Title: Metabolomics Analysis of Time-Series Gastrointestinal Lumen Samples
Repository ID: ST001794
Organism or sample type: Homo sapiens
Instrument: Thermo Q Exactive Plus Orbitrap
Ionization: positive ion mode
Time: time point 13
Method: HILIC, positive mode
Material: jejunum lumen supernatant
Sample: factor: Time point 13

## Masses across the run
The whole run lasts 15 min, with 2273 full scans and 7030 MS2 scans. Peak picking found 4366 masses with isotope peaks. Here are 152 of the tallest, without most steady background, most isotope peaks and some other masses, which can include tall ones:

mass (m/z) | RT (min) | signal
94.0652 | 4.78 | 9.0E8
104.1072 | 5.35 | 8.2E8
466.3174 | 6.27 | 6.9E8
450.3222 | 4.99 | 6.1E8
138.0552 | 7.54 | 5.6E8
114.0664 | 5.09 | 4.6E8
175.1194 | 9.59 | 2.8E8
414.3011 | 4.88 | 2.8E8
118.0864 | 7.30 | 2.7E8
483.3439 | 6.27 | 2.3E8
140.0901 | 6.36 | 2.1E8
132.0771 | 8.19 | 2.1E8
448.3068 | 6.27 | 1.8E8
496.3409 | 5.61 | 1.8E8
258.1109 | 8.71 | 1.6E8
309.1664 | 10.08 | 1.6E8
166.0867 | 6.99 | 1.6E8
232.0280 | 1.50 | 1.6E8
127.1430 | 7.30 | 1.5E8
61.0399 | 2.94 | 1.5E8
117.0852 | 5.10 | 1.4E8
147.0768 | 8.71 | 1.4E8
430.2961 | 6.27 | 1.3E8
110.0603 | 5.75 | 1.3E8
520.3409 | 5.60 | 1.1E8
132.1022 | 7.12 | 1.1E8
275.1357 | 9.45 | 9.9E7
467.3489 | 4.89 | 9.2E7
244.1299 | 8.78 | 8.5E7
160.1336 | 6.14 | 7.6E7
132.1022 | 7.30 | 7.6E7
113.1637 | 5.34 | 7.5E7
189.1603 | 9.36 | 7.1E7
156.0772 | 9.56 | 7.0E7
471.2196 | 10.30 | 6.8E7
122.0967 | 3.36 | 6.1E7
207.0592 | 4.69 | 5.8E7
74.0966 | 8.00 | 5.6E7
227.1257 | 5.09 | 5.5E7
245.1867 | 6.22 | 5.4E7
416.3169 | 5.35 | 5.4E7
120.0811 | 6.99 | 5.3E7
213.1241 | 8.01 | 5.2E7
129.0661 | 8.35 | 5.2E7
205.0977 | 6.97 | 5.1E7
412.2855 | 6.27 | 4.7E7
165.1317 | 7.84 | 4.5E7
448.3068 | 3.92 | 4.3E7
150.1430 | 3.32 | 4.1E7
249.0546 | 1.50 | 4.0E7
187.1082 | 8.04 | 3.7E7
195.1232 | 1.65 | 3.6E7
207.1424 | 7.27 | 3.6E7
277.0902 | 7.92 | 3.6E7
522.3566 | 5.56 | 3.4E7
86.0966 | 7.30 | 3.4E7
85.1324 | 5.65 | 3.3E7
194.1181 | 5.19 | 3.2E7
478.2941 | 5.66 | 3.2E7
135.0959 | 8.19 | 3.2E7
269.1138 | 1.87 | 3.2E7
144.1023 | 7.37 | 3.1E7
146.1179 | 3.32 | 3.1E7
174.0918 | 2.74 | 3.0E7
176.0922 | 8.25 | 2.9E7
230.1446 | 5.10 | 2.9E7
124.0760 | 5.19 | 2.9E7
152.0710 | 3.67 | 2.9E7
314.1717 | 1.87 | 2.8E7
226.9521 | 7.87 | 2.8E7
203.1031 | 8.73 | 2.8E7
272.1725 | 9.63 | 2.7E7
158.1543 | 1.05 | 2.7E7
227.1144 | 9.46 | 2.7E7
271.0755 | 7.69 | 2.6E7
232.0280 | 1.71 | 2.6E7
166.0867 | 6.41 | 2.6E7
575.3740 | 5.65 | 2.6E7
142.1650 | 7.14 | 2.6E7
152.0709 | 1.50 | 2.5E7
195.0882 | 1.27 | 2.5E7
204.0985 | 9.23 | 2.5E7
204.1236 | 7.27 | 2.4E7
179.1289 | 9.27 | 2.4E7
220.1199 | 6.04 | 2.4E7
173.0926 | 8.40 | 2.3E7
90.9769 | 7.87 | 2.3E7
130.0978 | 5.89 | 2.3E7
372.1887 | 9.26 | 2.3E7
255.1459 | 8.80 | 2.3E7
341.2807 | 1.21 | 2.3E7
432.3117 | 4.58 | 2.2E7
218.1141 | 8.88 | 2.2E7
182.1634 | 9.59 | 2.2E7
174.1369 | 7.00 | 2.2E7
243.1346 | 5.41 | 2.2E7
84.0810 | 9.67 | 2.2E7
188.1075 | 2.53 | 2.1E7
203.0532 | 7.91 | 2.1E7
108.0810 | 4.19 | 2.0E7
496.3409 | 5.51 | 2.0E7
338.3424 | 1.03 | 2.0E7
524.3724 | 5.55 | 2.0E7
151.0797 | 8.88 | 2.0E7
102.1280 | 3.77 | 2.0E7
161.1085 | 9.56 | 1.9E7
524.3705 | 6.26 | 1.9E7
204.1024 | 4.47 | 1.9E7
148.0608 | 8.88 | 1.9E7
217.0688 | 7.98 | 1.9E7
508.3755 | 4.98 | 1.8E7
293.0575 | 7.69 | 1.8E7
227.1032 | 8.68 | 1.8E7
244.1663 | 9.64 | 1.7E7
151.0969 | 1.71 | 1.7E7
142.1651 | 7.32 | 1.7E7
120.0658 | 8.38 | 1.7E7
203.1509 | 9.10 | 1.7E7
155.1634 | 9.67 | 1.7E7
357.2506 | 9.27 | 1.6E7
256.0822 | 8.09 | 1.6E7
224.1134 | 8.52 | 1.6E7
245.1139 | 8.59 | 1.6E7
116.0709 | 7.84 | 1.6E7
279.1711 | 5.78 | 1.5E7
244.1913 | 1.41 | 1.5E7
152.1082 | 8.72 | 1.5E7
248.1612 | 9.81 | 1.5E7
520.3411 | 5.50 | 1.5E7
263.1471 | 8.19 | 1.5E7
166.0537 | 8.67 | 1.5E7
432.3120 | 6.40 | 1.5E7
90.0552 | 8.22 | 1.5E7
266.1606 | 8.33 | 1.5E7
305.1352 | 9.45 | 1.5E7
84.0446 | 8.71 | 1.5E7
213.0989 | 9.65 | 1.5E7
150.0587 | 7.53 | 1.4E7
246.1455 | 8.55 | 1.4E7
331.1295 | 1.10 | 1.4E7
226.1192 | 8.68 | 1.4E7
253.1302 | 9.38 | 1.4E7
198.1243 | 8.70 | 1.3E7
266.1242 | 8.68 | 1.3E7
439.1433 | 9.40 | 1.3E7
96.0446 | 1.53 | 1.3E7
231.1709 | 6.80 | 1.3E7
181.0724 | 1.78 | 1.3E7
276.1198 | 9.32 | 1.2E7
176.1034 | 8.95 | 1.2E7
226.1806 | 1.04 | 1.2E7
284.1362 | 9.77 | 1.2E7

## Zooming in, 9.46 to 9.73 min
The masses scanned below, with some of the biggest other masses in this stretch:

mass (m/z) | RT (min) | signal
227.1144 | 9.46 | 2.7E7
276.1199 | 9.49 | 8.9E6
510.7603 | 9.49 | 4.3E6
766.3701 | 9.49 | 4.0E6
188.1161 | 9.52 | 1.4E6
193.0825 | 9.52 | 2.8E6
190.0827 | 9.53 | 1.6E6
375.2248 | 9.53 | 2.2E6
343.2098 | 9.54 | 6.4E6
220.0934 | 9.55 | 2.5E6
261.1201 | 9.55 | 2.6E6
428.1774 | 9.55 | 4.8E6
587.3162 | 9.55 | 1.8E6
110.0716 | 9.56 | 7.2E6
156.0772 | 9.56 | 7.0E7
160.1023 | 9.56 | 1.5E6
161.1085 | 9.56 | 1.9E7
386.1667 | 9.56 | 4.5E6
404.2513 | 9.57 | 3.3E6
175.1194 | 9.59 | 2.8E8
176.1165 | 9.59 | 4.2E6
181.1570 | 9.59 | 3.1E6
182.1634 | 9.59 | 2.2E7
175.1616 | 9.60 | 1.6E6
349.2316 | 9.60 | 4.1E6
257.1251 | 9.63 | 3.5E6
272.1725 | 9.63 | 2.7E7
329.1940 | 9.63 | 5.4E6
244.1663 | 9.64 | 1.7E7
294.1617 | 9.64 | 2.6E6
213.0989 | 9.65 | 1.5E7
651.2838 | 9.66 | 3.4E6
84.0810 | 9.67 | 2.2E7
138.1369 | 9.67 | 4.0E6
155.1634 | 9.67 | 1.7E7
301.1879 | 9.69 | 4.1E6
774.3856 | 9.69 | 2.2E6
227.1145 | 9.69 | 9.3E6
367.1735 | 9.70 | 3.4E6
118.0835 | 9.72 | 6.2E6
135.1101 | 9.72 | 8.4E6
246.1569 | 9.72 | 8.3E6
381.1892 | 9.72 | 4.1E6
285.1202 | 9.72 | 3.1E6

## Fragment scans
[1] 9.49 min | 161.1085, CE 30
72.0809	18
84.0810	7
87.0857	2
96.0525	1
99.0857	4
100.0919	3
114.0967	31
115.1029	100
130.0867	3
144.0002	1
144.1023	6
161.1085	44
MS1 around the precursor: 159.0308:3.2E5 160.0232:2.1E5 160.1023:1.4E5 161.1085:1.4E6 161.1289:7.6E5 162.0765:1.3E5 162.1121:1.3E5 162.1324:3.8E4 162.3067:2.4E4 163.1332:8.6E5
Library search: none. Formula: undetermined. Losses from the precursor: CH2O2 to 115.1029.

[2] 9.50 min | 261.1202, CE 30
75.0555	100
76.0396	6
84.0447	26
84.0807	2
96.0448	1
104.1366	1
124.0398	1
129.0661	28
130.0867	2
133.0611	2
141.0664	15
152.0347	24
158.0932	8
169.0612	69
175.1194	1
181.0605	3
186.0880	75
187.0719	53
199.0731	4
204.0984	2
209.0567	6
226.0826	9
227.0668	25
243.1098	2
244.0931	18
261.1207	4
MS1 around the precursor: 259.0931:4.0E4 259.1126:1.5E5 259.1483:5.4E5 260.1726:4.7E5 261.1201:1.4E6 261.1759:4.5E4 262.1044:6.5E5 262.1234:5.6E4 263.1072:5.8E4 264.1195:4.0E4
[M+H]+ of C9H16N4O5; a weak lead is Gly-Gln-Gly, NCC(=O)NC(CCC(N)=O)C(=O)NCC(=O)O or something close to it. (p = 0.54).
Fragment ions: 75.0555 C2H7N2O+ | 76.0396 C2H6NO2+ | 84.0447 C4H6NO+ | 129.0661 C5H9N2O2+ | 141.0664 C6H9N2O2+ | 152.0347 C7H6NO3+ | 158.0932 C6H12N3O2+ | 169.0612 C7H9N2O3+ (loss of C2H8N2O2) | 186.0880 C7H12N3O3+ (loss of C2H5NO2) | 187.0719 C7H11N2O4+ (loss of C2H6N2O) | 226.0826 C9H12N3O4+ (loss of H2O + NH3) | 244.0931 C9H14N3O5+ (loss of NH3) | 261.1207 precursor

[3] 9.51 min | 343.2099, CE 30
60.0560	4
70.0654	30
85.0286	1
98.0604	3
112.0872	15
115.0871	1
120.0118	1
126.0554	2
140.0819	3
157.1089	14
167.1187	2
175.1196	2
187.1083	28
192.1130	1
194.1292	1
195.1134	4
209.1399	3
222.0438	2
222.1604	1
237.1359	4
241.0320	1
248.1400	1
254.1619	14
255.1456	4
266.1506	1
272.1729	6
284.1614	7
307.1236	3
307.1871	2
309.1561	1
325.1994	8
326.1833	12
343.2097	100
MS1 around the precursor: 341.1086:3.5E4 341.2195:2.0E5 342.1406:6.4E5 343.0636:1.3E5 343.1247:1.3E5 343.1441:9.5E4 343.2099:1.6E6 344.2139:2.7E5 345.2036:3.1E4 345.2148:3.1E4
[M+H]+ of C14H26N6O4; a weak lead is Arg-Pro-Ala, CC(NC(=O)C1CCCN1C(=O)C(N)CCCN=C(N)N)C(=O)O or something close to it. (p = 0.51).
Fragment ions: 70.0654 C4H8N+ | 98.0604 C5H8NO+ | 112.0872 C5H10N3+ | 126.0554 C6H8NO2+ | 140.0819 C6H10N3O+ | 157.1089 C6H13N4O+ | 167.1187 C9H15N2O+ | 175.1196 C6H15N4O2+ | 187.1083 C8H15N2O3+ | 194.1292 C10H16N3O+ | 195.1134 C10H15N2O2+ | 209.1399 C10H17N4O+ | 237.1359 C11H17N4O2+ | 254.1619 C11H20N5O2+ (loss of C3H7NO2) | 255.1456 C11H19N4O3+ (loss of C3H8N2O) | 266.1506 C13H20N3O3+ (loss of CH7N3O) | 272.1729 C11H22N5O3+ (loss of C3H5NO) | 284.1614 C13H22N3O4+ (loss of CH5N3) | 325.1994 C14H25N6O3+ (loss of H2O) | 326.1833 C14H24N5O4+ (loss of NH3) | 343.2097 precursor
Candidates for C14H26N6O4 [M+H]+, with the chance of each: 0.35 Arg-Pro-Ala, CC(NC(=O)C1CCCN1C(=O)C(N)CCCN=C(N)N)C(=O)O | 0.65 not listed

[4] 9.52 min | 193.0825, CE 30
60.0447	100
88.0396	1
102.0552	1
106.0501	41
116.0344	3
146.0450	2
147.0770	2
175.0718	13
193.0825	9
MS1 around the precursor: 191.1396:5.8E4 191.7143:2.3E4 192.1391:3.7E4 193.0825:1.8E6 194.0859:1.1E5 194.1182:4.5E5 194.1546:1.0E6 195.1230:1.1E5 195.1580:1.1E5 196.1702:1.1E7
[M+H]+ of C6H12N2O5; a weak lead is H-ser-ser-oh, NC(CO)C(=O)NC(CO)C(=O)O or something close to it. (p = 0.66). Class: Carboxylic acids and derivatives.
Fragment ions: 60.0447 C2H6NO+ | 106.0501 C3H8NO3+ (loss of C3H5NO2) | 175.0718 C6H11N2O4+ (loss of H2O) | 193.0825 precursor

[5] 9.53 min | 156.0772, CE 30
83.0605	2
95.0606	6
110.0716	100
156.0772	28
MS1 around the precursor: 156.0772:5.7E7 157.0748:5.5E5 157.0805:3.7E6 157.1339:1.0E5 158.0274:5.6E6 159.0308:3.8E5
[M+H]+ of C6H9N3O2; a weak lead is histidine, NC(Cc1c[nH]cn1)C(=O)O or something close to it. (p = 0.56). Class: Carboxylic acids and derivatives.
Fragment ions: 95.0606 C5H7N2+ (loss of CH3NO2) | 110.0716 C5H8N3+ (loss of CH2O2) | 156.0772 precursor
Candidates for C6H9N3O2 [M+H]+, with the chance of each: 0.47 histidine, NC(Cc1c[nH]cn1)C(=O)O | 0.53 not listed

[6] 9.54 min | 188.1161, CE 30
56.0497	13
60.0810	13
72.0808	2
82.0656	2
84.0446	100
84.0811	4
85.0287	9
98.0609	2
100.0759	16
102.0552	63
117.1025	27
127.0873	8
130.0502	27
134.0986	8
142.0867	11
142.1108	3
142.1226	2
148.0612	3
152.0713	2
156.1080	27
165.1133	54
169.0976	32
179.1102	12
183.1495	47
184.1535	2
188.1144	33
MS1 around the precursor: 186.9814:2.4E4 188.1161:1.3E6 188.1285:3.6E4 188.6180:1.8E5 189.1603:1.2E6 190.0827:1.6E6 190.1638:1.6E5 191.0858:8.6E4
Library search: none. Formula: undetermined. Fragments with one fitting formula: 142.0867 C7H12NO2+, 130.0502 C5H8NO3+, 127.0873 C6H11N2O+, 117.1025 C5H13N2O+, 60.0810 C3H10N+, 56.0497 C3H6N+.

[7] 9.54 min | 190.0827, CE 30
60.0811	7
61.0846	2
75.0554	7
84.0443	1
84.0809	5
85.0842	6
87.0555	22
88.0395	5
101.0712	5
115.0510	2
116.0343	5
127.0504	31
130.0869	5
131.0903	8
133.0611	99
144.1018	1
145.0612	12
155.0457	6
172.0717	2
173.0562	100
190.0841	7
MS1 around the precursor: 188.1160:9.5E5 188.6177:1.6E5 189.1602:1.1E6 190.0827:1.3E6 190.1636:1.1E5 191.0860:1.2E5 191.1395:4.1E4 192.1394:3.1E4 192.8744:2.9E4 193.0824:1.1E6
[M+H]+ of C6H11N3O4; a weak lead is Glycyl-asparagine, NCC(=O)NC(CC(N)=O)C(=O)O or something close to it. (p = 0.67). Class: Carboxylic acids and derivatives.
Fragment ions: 60.0811 C3H10N+ | 75.0554 C2H7N2O+ | 84.0809 C5H10N+ | 87.0555 C3H7N2O+ | 88.0395 C3H6NO2+ | 101.0712 C4H9N2O+ (loss of C2H3NO3) | 116.0343 C4H6NO3+ (loss of C2H6N2O) | 127.0504 C5H7N2O2+ (loss of CH5NO2) | 133.0611 C4H9N2O3+ (loss of C2H3NO) | 145.0612 C5H9N2O3+ (loss of CH3NO) | 155.0457 C6H7N2O3+ (loss of H2O + NH3) | 173.0562 C6H9N2O4+ (loss of NH3) | 190.0841 precursor

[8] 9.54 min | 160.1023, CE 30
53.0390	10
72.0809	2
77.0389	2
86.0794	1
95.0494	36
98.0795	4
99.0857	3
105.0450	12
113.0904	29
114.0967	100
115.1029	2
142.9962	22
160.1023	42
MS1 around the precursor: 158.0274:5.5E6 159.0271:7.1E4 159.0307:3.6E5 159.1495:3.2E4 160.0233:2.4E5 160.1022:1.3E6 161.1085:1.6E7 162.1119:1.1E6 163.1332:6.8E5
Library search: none. Formula: undetermined. Losses from the precursor: CH2O2 to 114.0967.

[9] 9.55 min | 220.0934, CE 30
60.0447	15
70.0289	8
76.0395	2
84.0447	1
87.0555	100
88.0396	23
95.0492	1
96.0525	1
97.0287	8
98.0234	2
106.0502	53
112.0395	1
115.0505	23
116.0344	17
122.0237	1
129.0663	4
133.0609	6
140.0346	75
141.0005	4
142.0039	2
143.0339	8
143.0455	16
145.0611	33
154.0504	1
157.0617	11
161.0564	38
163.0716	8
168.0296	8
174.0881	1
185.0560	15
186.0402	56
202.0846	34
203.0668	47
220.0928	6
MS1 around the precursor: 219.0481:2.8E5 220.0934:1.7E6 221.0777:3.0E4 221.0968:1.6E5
[M+H]+ of C7H13N3O5; a weak lead is Asparaginyl-Serine, NC(=O)CC(N)C(=O)NC(CO)C(=O)O or something close to it. (p = 0.69).
Fragment ions: 60.0447 C2H6NO+ | 70.0289 C3H4NO+ | 87.0555 C3H7N2O+ | 88.0396 C3H6NO2+ | 97.0287 C5H5O2+ | 106.0502 C3H8NO3+ | 115.0505 C4H7N2O2+ | 116.0344 C4H6NO3+ | 133.0609 C4H9N2O3+ (loss of C3H5NO2) | 140.0346 C6H6NO3+ | 143.0339 C6H7O4+ (loss of CH7N3O) | 143.0455 C5H7N2O3+ (loss of C2H7NO2) | 145.0611 C5H9N2O3+ (loss of C2H5NO2) | 157.0617 C6H9N2O3+ (loss of CH5NO2) | 161.0564 C5H9N2O4+ (loss of C2H5NO) | 163.0716 C5H11N2O4+ (loss of C2H3NO) | 185.0560 C7H9N2O4+ (loss of H2O + NH3) | 203.0668 C7H11N2O5+ (loss of NH3) | 220.0928 precursor

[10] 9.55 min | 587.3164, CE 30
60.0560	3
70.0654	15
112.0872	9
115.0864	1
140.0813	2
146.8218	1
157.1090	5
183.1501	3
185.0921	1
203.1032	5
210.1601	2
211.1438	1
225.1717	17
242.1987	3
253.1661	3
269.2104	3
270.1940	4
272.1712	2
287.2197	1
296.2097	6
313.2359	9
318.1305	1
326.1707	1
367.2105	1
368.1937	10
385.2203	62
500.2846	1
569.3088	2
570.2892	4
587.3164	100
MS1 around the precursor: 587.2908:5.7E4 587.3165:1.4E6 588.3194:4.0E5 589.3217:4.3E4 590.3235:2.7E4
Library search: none. Formula: undetermined. Fragments with one fitting formula: 157.1090 C6H13N4O+, 112.0872 C5H10N3+, 70.0654 C4H8N+. Commonly read as 70.0654 (proline immonium), though other structures fit.

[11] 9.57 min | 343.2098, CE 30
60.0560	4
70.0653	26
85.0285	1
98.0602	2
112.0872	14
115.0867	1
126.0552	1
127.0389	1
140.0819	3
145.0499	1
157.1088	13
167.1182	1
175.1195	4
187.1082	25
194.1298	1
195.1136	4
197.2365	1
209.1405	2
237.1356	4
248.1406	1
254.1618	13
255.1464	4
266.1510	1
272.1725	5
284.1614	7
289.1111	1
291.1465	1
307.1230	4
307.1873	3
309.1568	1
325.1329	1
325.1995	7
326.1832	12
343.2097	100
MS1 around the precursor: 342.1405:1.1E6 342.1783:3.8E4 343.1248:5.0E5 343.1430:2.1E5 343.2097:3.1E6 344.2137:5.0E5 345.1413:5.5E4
[M+H]+ of C14H26N6O4; a weak lead is Arg-Pro-Ala, CC(NC(=O)C1CCCN1C(=O)C(N)CCCN=C(N)N)C(=O)O or something close to it. (p = 0.51).
Fragment ions: 70.0653 C4H8N+ | 85.0285 C4H5O2+ | 98.0602 C5H8NO+ | 112.0872 C5H10N3+ | 115.0867 C5H11N2O+ | 126.0552 C6H8NO2+ | 127.0389 C6H7O3+ | 140.0819 C6H10N3O+ | 157.1088 C6H13N4O+ | 167.1182 C9H15N2O+ | 175.1195 C6H15N4O2+ | 187.1082 C8H15N2O3+ | 194.1298 C10H16N3O+ | 195.1136 C10H15N2O2+ | 209.1405 C10H17N4O+ | 237.1356 C11H17N4O2+ | 254.1618 C11H20N5O2+ (loss of C3H7NO2) | 255.1464 C11H19N4O3+ (loss of C3H8N2O) | 266.1510 C13H20N3O3+ (loss of CH7N3O) | 272.1725 C11H22N5O3+ (loss of C3H5NO) | 284.1614 C13H22N3O4+ (loss of CH5N3) | 325.1995 C14H25N6O3+ (loss of H2O) | 326.1832 C14H24N5O4+ (loss of NH3) | 343.2097 precursor
Candidates for C14H26N6O4 [M+H]+, with the chance of each: 0.35 Arg-Pro-Ala, CC(NC(=O)C1CCCN1C(=O)C(N)CCCN=C(N)N)C(=O)O | 0.65 not listed

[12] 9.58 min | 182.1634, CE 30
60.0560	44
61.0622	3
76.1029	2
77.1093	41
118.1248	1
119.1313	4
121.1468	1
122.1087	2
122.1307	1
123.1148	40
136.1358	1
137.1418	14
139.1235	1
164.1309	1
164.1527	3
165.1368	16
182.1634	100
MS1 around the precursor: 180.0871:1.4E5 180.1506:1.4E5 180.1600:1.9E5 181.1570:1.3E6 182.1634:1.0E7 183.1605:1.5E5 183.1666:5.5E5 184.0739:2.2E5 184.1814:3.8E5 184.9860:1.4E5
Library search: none. Formula: undetermined. Losses from the precursor: NH3 to 165.1368, CH3NO to 137.1418.

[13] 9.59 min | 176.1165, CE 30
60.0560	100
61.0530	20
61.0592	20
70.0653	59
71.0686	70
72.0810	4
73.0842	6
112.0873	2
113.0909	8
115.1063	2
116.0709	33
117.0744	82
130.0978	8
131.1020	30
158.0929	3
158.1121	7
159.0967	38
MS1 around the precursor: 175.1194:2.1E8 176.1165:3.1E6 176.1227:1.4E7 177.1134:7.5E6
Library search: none. Formula: undetermined. Fragments with one fitting formula: 130.0978 C5H12N3O+, 116.0709 C5H10NO2+, 70.0653 C4H8N+. Commonly read as 70.0653 (proline immonium), though other structures fit. The spectrum may be mixed.

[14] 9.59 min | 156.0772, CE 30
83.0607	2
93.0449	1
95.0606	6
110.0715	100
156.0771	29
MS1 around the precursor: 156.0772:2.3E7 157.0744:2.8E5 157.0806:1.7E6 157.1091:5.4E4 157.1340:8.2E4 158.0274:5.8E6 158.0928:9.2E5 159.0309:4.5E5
Likely histidine, NC(Cc1c[nH]cn1)C(=O)O or a close isomer (C6H9N3O2, [M+H]+). (p = 0.78). Class: Carboxylic acids and derivatives.
Fragment ions: 95.0606 C5H7N2+ (loss of CH3NO2) | 110.0715 C5H8N3+ (loss of CH2O2) | 156.0771 precursor
Candidates for C6H9N3O2 [M+H]+, with the chance of each: 0.45 histidine, NC(Cc1c[nH]cn1)C(=O)O | 0.55 not listed

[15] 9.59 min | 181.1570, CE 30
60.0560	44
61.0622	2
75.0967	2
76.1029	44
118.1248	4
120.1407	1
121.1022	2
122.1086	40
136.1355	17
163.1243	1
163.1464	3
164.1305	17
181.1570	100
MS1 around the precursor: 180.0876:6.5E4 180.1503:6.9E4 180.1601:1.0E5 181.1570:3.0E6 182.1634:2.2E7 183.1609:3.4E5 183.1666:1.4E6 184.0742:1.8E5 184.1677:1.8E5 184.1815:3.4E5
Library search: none. Formula: undetermined. Losses from the precursor: NH3 to 164.1305, CH3NO to 136.1355.

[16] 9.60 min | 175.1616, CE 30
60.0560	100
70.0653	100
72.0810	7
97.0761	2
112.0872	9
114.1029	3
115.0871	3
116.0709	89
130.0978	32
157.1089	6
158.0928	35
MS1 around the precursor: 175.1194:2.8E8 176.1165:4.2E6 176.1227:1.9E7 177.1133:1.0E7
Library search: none. Formula: undetermined. The spectrum may be mixed.

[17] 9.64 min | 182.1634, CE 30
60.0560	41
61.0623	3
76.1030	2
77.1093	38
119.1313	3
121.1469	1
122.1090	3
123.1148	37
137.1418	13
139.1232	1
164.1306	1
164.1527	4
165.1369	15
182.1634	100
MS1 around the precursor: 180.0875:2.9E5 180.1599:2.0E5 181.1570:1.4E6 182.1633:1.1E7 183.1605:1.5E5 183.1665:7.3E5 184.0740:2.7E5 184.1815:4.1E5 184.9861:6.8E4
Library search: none. Formula: undetermined. Losses from the precursor: NH3 to 165.1369, H2O to 164.1527, CH3NO to 137.1418.

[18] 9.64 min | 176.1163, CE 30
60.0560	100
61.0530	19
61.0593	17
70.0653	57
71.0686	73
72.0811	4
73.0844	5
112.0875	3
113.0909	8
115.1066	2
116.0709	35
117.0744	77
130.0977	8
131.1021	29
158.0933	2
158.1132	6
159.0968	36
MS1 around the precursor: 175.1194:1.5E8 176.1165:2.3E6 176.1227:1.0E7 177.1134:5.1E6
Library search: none. Formula: undetermined. Fragments with one fitting formula: 130.0977 C5H12N3O+, 116.0709 C5H10NO2+, 70.0653 C4H8N+. Commonly read as 70.0653 (proline immonium), though other structures fit. The spectrum may be mixed.

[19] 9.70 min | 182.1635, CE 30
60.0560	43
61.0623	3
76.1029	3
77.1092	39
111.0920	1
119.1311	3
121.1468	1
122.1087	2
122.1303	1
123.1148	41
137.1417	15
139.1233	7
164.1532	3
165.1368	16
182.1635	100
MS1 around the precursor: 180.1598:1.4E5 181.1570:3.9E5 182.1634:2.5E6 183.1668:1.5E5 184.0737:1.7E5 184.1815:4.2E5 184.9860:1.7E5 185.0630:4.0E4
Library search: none. Formula: undetermined. Losses from the precursor: NH3 to 165.1368, CH3NO to 137.1417.

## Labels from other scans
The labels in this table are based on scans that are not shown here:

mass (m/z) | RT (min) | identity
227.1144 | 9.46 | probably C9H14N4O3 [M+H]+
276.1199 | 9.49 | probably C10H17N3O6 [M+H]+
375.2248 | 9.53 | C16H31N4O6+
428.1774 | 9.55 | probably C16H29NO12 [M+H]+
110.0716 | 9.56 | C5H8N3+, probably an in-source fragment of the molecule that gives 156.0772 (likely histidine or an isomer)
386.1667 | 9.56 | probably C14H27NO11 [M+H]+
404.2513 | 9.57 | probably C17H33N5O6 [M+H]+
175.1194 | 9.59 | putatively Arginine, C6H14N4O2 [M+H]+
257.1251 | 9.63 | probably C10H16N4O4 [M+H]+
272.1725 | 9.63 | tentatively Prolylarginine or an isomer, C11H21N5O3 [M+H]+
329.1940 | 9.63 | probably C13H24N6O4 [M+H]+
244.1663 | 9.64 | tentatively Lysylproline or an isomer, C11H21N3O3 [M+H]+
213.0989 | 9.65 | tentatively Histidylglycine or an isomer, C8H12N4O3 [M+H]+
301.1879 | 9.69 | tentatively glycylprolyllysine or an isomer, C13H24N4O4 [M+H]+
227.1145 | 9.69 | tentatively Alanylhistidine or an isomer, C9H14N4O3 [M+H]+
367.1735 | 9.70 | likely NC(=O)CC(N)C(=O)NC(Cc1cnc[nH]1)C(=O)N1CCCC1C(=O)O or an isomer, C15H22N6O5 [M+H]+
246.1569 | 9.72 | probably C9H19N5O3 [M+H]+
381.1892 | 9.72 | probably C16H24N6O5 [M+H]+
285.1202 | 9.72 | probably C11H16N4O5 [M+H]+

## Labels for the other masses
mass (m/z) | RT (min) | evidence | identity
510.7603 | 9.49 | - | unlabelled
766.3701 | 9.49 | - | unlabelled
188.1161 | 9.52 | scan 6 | unlabelled
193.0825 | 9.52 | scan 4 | tentatively H-ser-ser-oh or an isomer, C6H12N2O5 [M+H]+
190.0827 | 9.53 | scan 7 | tentatively Glycyl-asparagine or an isomer, C6H11N3O4 [M+H]+
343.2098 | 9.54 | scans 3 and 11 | tentatively Arg-Pro-Ala or an isomer, C14H26N6O4 [M+H]+
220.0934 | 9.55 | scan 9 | tentatively Asparaginyl-Serine or an isomer, C7H13N3O5 [M+H]+
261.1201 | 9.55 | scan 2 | tentatively Gly-Gln-Gly or an isomer, C9H16N4O5 [M+H]+
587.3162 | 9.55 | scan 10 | unlabelled
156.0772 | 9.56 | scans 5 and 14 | likely histidine or an isomer, C6H9N3O2 [M+H]+
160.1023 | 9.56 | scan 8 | unlabelled
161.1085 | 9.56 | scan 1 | unlabelled
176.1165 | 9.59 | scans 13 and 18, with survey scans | probably an isotope peak of 175.1194
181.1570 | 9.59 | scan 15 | unlabelled
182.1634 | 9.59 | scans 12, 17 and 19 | unlabelled
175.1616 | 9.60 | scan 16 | unlabelled
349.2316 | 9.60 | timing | probably [2M+H]+ of the molecule that gives 175.1194 (putatively Arginine)
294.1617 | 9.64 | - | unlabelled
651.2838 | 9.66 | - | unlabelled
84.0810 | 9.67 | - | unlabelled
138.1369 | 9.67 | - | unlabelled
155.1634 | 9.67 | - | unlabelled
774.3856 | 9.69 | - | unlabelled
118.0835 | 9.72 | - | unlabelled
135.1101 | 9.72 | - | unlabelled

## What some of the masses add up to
- At 9.56 min, 2 masses probably come from one molecule, likely histidine or an isomer (C6H9N3O2): 156.0772 [M+H]+ and 110.0716 fragment.
- At 9.59 min, 2 masses probably come from one molecule, putatively Arginine (C6H14N4O2): 175.1194 [M+H]+ and 349.2316 [2M+H]+.